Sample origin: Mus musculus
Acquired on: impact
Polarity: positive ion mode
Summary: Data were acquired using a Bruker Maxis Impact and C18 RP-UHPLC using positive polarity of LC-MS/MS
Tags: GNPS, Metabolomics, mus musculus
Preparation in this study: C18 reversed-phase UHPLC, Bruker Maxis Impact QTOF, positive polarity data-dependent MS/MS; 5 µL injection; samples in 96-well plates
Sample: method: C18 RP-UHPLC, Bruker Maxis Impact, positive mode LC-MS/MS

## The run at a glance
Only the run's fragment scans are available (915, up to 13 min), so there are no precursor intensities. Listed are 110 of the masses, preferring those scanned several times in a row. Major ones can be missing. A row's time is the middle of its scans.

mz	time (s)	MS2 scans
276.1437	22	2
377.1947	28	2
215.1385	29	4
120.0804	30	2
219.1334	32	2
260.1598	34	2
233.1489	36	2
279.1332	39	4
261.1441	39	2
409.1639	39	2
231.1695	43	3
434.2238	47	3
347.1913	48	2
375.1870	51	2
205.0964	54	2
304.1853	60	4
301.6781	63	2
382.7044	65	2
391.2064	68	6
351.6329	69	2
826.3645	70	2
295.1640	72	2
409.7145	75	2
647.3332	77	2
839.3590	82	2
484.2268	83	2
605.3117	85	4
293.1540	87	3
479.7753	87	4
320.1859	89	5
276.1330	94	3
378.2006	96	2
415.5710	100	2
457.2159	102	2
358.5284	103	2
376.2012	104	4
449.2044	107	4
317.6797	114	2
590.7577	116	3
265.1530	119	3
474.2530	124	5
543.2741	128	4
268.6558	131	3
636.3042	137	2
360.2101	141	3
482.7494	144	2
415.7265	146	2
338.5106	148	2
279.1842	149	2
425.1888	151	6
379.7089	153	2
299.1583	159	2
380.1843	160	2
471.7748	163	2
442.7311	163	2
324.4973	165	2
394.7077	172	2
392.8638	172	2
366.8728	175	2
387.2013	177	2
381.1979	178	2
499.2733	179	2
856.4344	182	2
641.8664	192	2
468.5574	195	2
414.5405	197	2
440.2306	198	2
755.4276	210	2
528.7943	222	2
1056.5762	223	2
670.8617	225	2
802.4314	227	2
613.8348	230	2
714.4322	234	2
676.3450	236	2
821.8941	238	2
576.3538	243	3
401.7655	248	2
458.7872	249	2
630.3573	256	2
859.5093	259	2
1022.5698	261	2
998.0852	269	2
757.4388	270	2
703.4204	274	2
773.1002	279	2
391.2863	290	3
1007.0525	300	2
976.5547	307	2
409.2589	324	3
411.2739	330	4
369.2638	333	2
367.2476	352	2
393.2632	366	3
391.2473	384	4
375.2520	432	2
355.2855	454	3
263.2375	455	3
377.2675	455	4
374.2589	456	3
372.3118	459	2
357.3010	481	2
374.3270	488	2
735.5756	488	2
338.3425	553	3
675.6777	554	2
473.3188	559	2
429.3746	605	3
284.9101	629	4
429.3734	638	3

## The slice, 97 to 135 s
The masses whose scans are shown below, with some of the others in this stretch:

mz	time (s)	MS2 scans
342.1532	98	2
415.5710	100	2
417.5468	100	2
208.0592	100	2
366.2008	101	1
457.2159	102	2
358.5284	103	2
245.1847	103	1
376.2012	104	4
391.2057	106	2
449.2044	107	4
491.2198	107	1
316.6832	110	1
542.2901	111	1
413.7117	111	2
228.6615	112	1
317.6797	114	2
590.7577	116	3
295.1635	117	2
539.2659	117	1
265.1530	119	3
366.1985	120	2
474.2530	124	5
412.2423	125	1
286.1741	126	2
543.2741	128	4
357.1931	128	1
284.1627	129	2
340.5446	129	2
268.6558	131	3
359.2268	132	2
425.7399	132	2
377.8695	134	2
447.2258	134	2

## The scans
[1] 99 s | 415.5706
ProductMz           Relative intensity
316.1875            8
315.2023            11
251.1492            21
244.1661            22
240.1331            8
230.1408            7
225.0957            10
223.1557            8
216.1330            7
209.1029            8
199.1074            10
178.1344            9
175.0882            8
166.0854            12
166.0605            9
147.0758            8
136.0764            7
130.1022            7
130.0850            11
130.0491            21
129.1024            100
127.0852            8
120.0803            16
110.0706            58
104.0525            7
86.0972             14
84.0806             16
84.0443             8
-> Small ions: 147.0758 C5H11N2O3+, 86.0972 C5H12N+, 84.0806 C5H10N+. Commonly read as 84.0806 (lysine or pipecolate immonium), though other structures fit.

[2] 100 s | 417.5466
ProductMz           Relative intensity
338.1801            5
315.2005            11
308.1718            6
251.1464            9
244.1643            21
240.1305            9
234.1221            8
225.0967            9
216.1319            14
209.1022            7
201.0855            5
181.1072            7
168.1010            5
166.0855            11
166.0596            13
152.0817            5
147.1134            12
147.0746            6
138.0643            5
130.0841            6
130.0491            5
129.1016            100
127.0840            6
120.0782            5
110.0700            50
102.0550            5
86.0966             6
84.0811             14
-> Small ions: 102.0550 C4H8NO2+, 86.0966 C5H12N+, 84.0811 C5H10N+.

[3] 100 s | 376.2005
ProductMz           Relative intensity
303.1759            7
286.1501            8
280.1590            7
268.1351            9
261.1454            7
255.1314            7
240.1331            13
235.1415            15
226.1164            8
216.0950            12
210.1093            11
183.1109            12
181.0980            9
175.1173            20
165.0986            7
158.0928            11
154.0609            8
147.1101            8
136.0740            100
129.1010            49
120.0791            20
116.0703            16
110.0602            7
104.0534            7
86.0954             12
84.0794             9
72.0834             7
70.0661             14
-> Small ions: 116.0703 C5H10NO2+, 86.0954 C5H12N+, 84.0794 C5H10N+, 70.0661 C4H8N+.

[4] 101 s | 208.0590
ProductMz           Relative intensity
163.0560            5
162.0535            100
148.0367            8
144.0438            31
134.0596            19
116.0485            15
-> Precursor loses CH2O2 to 162.0535, CH2O2 + H2O to 144.0438.

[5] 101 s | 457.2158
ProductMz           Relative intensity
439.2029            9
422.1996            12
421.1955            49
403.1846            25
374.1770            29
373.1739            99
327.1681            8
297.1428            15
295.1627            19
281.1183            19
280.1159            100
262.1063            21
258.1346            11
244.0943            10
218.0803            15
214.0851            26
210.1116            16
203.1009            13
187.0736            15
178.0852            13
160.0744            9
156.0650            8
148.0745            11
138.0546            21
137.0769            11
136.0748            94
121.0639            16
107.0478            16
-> Ion C21H33N2O9+, likely [M+H]+ of C21H32N2O9; structure open. Class: Carboxylic acids and derivatives.
Peaks: m/z 421.1955 C21H29N2O7+; m/z 262.1063 C14H16NO4+; m/z 258.1346 C12H20NO5+; m/z 218.0803 C12H12NO3+; m/z 214.0851 C13H12NO2+; m/z 210.1116 C11H16NO3+; m/z 178.0852 C10H12NO2+; m/z 160.0744 C10H10NO+; m/z 156.0650 C7H10NO3+; m/z 148.0745 C9H10NO+; m/z 138.0546 C7H8NO2+; m/z 136.0748 C8H10NO+; m/z 121.0639 C8H9O+

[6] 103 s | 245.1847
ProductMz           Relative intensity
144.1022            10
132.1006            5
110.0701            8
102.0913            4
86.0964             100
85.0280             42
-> Tentatively Leucylleucine, CC(C)CC(N)C(=O)NC(CC(C)C)C(=O)O or a related isomer (C12H24N2O3, [M+H]+). Class: Carboxylic acids and derivatives.
Peaks: m/z 144.1022 C7H14NO2+; m/z 132.1006 C6H14NO2+; m/z 102.0913 C5H12NO+; m/z 86.0964 C5H12N+; m/z 85.0280 C4H5O2+

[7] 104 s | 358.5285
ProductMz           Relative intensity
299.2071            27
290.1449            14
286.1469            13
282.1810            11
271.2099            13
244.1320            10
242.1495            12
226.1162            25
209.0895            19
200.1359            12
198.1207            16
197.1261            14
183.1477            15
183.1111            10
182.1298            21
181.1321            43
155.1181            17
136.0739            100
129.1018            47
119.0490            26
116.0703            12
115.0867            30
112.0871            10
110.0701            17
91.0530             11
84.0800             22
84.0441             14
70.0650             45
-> Small ions: 116.0703 C5H10NO2+, 115.0867 C5H11N2O+, 84.0800 C5H10N+, 70.0650 C4H8N+. Commonly read as 84.0800 (lysine or pipecolate immonium), 70.0650 (proline immonium), though other structures fit.

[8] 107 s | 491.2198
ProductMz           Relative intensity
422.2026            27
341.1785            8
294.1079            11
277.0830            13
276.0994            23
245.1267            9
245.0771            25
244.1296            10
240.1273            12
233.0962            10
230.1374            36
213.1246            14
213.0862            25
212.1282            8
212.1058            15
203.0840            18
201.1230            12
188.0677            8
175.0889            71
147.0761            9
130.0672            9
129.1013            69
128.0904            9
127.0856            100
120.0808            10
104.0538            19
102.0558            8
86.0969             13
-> [M+H]+ of C28H30N2O6; best candidate, uncertain: Pemafibrate, CCC(Oc1cccc(CN(CCCOc2ccc(OC)cc2)c2nc3ccccc3o2)c1)C(=O)O.
Peaks: m/z 277.0830 C13H13N2O5+; m/z 245.0771 C9H13N2O6+; m/z 233.0962 C17H13O+; m/z 230.1374 C11H20NO4+; m/z 213.1246 C10H17N2O3+; m/z 213.0862 C9H13N2O4+; m/z 212.1282 C11H18NO3+; m/z 212.1058 C14H14NO+; m/z 203.0840 C16H11+; m/z 201.1230 C9H17N2O3+; m/z 147.0761 C5H11N2O3+; m/z 129.1013 C6H13N2O+; m/z 127.0856 C6H11N2O+; m/z 102.0558 C4H8NO2+; m/z 86.0969 C5H12N+
Structure candidates for C28H30N2O6 [M+H]+, most likely first: 0.58 Pemafibrate, CCC(Oc1cccc(CN(CCCOc2ccc(OC)cc2)c2nc3ccccc3o2)c1)C(=O)O; 0.21 CC1(C)CCc2c(cc(OCC(=O)N3CCC(C(N)=O)CC3)c3c(-c4ccccc4)cc(=O)oc23)O1; 0.21 other

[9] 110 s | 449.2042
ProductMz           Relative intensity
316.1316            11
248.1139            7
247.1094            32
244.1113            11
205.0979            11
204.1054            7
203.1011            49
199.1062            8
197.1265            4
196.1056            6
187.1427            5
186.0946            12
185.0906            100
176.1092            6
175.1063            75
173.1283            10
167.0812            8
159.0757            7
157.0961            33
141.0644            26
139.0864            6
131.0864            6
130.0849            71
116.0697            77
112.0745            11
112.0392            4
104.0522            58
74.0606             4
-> Ion formula C18H33N4O7S+; adduct and structure open. Class: Carboxylic acids and derivatives.
Peaks: m/z 247.1094 C10H19N2O3S+; m/z 205.0979 C11H13N2O2+; m/z 203.1011 C8H15N2O4+; m/z 199.1062 C9H15N2O3+; m/z 197.1265 C5H17N4O4+; m/z 187.1427 C9H19N2O2+; m/z 173.1283 C8H17N2O2+; m/z 167.0812 C8H11N2O2+; m/z 159.0757 C6H11N2O3+; m/z 157.0961 C7H13N2O2+; m/z 139.0864 C7H11N2O+; m/z 112.0392 C5H6NO2+; m/z 104.0522 C4H10NS+

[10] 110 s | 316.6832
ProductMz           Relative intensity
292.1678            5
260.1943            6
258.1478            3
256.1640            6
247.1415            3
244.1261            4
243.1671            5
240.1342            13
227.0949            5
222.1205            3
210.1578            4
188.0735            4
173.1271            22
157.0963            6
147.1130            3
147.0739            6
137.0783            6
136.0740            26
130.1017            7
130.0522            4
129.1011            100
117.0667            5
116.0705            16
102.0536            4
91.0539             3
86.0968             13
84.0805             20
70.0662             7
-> Small ions: 116.0705 C5H10NO2+, 86.0968 C5H12N+, 84.0805 C5H10N+, 70.0662 C4H8N+. Commonly read as 84.0805 (lysine or pipecolate immonium), though other structures fit.

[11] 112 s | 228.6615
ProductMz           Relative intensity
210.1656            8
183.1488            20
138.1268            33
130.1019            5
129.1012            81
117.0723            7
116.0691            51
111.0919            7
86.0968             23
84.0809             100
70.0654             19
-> Unassigned.

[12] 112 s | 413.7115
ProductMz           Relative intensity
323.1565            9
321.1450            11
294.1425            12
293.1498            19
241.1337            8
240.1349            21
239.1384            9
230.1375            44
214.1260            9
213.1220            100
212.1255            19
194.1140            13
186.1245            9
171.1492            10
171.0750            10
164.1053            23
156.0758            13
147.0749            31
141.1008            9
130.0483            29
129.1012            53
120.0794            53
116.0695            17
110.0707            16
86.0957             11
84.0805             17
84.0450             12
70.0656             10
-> Small ions: 116.0695 C5H10NO2+, 86.0957 C5H12N+, 84.0805 C5H10N+, 84.0450 C4H6NO+, 70.0656 C4H8N+. Commonly read as 84.0805 (lysine or pipecolate immonium), though other structures fit.

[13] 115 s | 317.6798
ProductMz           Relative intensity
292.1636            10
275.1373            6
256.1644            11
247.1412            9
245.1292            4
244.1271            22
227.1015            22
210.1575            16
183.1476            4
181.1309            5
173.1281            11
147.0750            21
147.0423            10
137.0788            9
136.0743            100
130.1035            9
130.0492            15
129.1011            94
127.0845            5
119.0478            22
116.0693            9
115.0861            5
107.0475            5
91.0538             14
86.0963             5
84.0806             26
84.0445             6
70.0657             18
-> Small ions: 116.0693 C5H10NO2+, 115.0861 C5H11N2O+, 84.0806 C5H10N+, 84.0445 C4H6NO+, 70.0657 C4H8N+. Commonly read as 84.0806 (lysine or pipecolate immonium), 70.0657 (proline immonium), though other structures fit.

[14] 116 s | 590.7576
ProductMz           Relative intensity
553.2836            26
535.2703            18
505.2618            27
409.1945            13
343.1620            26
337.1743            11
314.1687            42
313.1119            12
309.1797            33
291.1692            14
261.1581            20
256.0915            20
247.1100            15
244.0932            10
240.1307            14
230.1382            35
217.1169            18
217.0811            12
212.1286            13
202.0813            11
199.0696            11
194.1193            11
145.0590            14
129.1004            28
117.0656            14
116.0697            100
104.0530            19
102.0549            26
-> Small ions: 116.0697 C5H10NO2+, 102.0549 C4H8NO2+.

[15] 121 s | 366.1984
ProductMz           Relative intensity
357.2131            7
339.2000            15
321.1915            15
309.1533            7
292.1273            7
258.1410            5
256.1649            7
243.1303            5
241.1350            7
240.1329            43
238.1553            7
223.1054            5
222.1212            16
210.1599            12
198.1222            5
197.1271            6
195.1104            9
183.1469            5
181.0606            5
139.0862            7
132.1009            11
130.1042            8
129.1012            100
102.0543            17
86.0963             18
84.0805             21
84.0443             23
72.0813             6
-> Small ions: 102.0543 C4H8NO2+, 86.0963 C5H12N+, 84.0805 C5H10N+, 72.0813 C4H10N+. Commonly read as 86.0963 (leucine or isoleucine immonium), 84.0805 (lysine or pipecolate immonium), though other structures fit.

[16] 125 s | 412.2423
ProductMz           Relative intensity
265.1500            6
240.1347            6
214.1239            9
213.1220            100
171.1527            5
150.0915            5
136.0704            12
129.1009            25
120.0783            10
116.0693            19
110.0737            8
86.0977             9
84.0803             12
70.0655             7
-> Small ions: 116.0693 C5H10NO2+, 86.0977 C5H12N+, 84.0803 C5H10N+, 70.0655 C4H8N+.

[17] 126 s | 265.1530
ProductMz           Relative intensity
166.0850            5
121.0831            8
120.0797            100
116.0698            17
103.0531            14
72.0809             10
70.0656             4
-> Ion C14H21N2O3+, likely [M+H]+ of C14H20N2O3; structure open. Class: Carboxylic acids and derivatives.
Peaks: m/z 166.0850 C9H12NO2+; m/z 116.0698 C5H10NO2+; m/z 103.0531 C8H7+; m/z 72.0809 C4H10N+
Structure candidates for C14H20N2O3 [M+H]+, most likely first: 0.10 Valylphenylalanine, CC(C)C(N)C(=O)NC(Cc1ccccc1)C(=O)O; 0.90 other

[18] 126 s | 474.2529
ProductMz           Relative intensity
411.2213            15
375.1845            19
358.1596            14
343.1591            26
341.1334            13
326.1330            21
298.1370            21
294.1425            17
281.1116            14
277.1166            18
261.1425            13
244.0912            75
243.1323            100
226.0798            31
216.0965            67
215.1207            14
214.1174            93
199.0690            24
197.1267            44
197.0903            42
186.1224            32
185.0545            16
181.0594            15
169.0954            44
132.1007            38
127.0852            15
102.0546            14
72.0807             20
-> Ion formula probably C20H36N5O8+. This scan alone may not settle the call.
Peaks: m/z 411.2213 C19H31N4O6+; m/z 375.1845 C15H27N4O7+; m/z 358.1596 C15H24N3O7+; m/z 343.1591 C14H23N4O6+; m/z 341.1334 C15H21N2O7+; m/z 298.1370 C8H20N5O7+; m/z 216.0965 C8H14N3O4+; m/z 214.1174 C9H16N3O3+; m/z 186.1224 C8H16N3O2+; m/z 102.0546 C4H8NO2+; m/z 72.0807 C4H10N+

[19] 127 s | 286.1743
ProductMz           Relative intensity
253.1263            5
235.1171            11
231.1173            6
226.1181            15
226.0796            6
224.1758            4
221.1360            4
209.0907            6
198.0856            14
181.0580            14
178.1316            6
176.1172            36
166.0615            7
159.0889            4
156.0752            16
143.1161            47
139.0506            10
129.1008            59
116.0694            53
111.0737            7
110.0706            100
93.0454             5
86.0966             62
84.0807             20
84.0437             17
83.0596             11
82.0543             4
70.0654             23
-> Small ions: 116.0694 C5H10NO2+, 86.0966 C5H12N+, 84.0807 C5H10N+, 70.0654 C4H8N+. Commonly read as 86.0966 (leucine or isoleucine immonium), 84.0807 (lysine or pipecolate immonium), 70.0654 (proline immonium), though other structures fit.

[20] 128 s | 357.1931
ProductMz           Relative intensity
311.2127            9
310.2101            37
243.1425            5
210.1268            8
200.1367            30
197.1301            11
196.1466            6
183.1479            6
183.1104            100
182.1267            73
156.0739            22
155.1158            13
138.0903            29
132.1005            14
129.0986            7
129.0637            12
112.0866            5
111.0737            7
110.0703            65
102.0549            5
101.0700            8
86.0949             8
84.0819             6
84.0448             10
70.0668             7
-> Small ions: 102.0549 C4H8NO2+, 101.0700 C4H9N2O+, 84.0819 C5H10N+, 84.0448 C4H6NO+.

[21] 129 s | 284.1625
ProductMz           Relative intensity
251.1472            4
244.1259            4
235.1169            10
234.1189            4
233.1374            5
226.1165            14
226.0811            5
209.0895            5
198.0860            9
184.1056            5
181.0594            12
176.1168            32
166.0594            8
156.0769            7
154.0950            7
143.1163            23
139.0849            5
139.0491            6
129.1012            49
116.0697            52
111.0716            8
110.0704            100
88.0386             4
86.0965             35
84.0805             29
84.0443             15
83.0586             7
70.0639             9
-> Small ions: 116.0697 C5H10NO2+, 86.0965 C5H12N+, 84.0805 C5H10N+, 70.0639 C4H8N+. Commonly read as 86.0965 (leucine or isoleucine immonium), 84.0805 (lysine or pipecolate immonium), though other structures fit. Tentative formulas, best first: C13H22N3O4+ 0.16.

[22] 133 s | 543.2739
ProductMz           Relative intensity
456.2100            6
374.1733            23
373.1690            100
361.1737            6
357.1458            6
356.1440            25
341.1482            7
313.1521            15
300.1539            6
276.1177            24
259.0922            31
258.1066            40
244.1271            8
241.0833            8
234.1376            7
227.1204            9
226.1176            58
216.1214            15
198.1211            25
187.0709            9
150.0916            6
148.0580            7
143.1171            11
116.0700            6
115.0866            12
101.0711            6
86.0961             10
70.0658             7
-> Ion formula probably C23H39N6O9+.
Peaks: m/z 456.2100 C19H30N5O8+; m/z 341.1482 C14H21N4O6+; m/z 244.1271 C5H18N5O6+; m/z 187.0709 C7H11N2O4+; m/z 150.0916 C9H12NO+; m/z 143.1171 C7H15N2O+; m/z 116.0700 C5H10NO2+; m/z 115.0866 C5H11N2O+; m/z 101.0711 C4H9N2O+; m/z 86.0961 C5H12N+; m/z 70.0658 C4H8N+

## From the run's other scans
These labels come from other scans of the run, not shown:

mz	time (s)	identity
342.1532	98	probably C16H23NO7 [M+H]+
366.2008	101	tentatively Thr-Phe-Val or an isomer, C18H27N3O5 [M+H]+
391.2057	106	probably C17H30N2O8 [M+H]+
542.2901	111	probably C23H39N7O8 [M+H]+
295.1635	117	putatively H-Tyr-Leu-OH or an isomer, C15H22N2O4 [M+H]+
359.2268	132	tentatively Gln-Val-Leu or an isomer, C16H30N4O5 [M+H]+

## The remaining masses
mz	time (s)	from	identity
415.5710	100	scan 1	unknown
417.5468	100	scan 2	unknown
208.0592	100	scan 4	unknown
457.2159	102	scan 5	probably C21H32N2O9 [M+H]+
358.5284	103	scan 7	unknown
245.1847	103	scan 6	tentatively Leucylleucine or an isomer, C12H24N2O3 [M+H]+
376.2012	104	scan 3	unknown
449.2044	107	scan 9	C18H33N4O7S+
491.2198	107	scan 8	tentatively Pemafibrate, C28H30N2O6 [M+H]+
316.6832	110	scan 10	unknown
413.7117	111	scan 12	unknown
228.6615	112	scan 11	unknown
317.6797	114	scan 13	unknown
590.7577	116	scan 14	unknown
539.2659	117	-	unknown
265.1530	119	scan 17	probably C14H20N2O3 [M+H]+
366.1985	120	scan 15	unknown
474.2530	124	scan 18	tentatively C20H36N5O8+
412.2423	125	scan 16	unknown
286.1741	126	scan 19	unknown
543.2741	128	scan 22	tentatively C23H39N6O9+
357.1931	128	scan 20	unknown
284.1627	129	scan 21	unknown
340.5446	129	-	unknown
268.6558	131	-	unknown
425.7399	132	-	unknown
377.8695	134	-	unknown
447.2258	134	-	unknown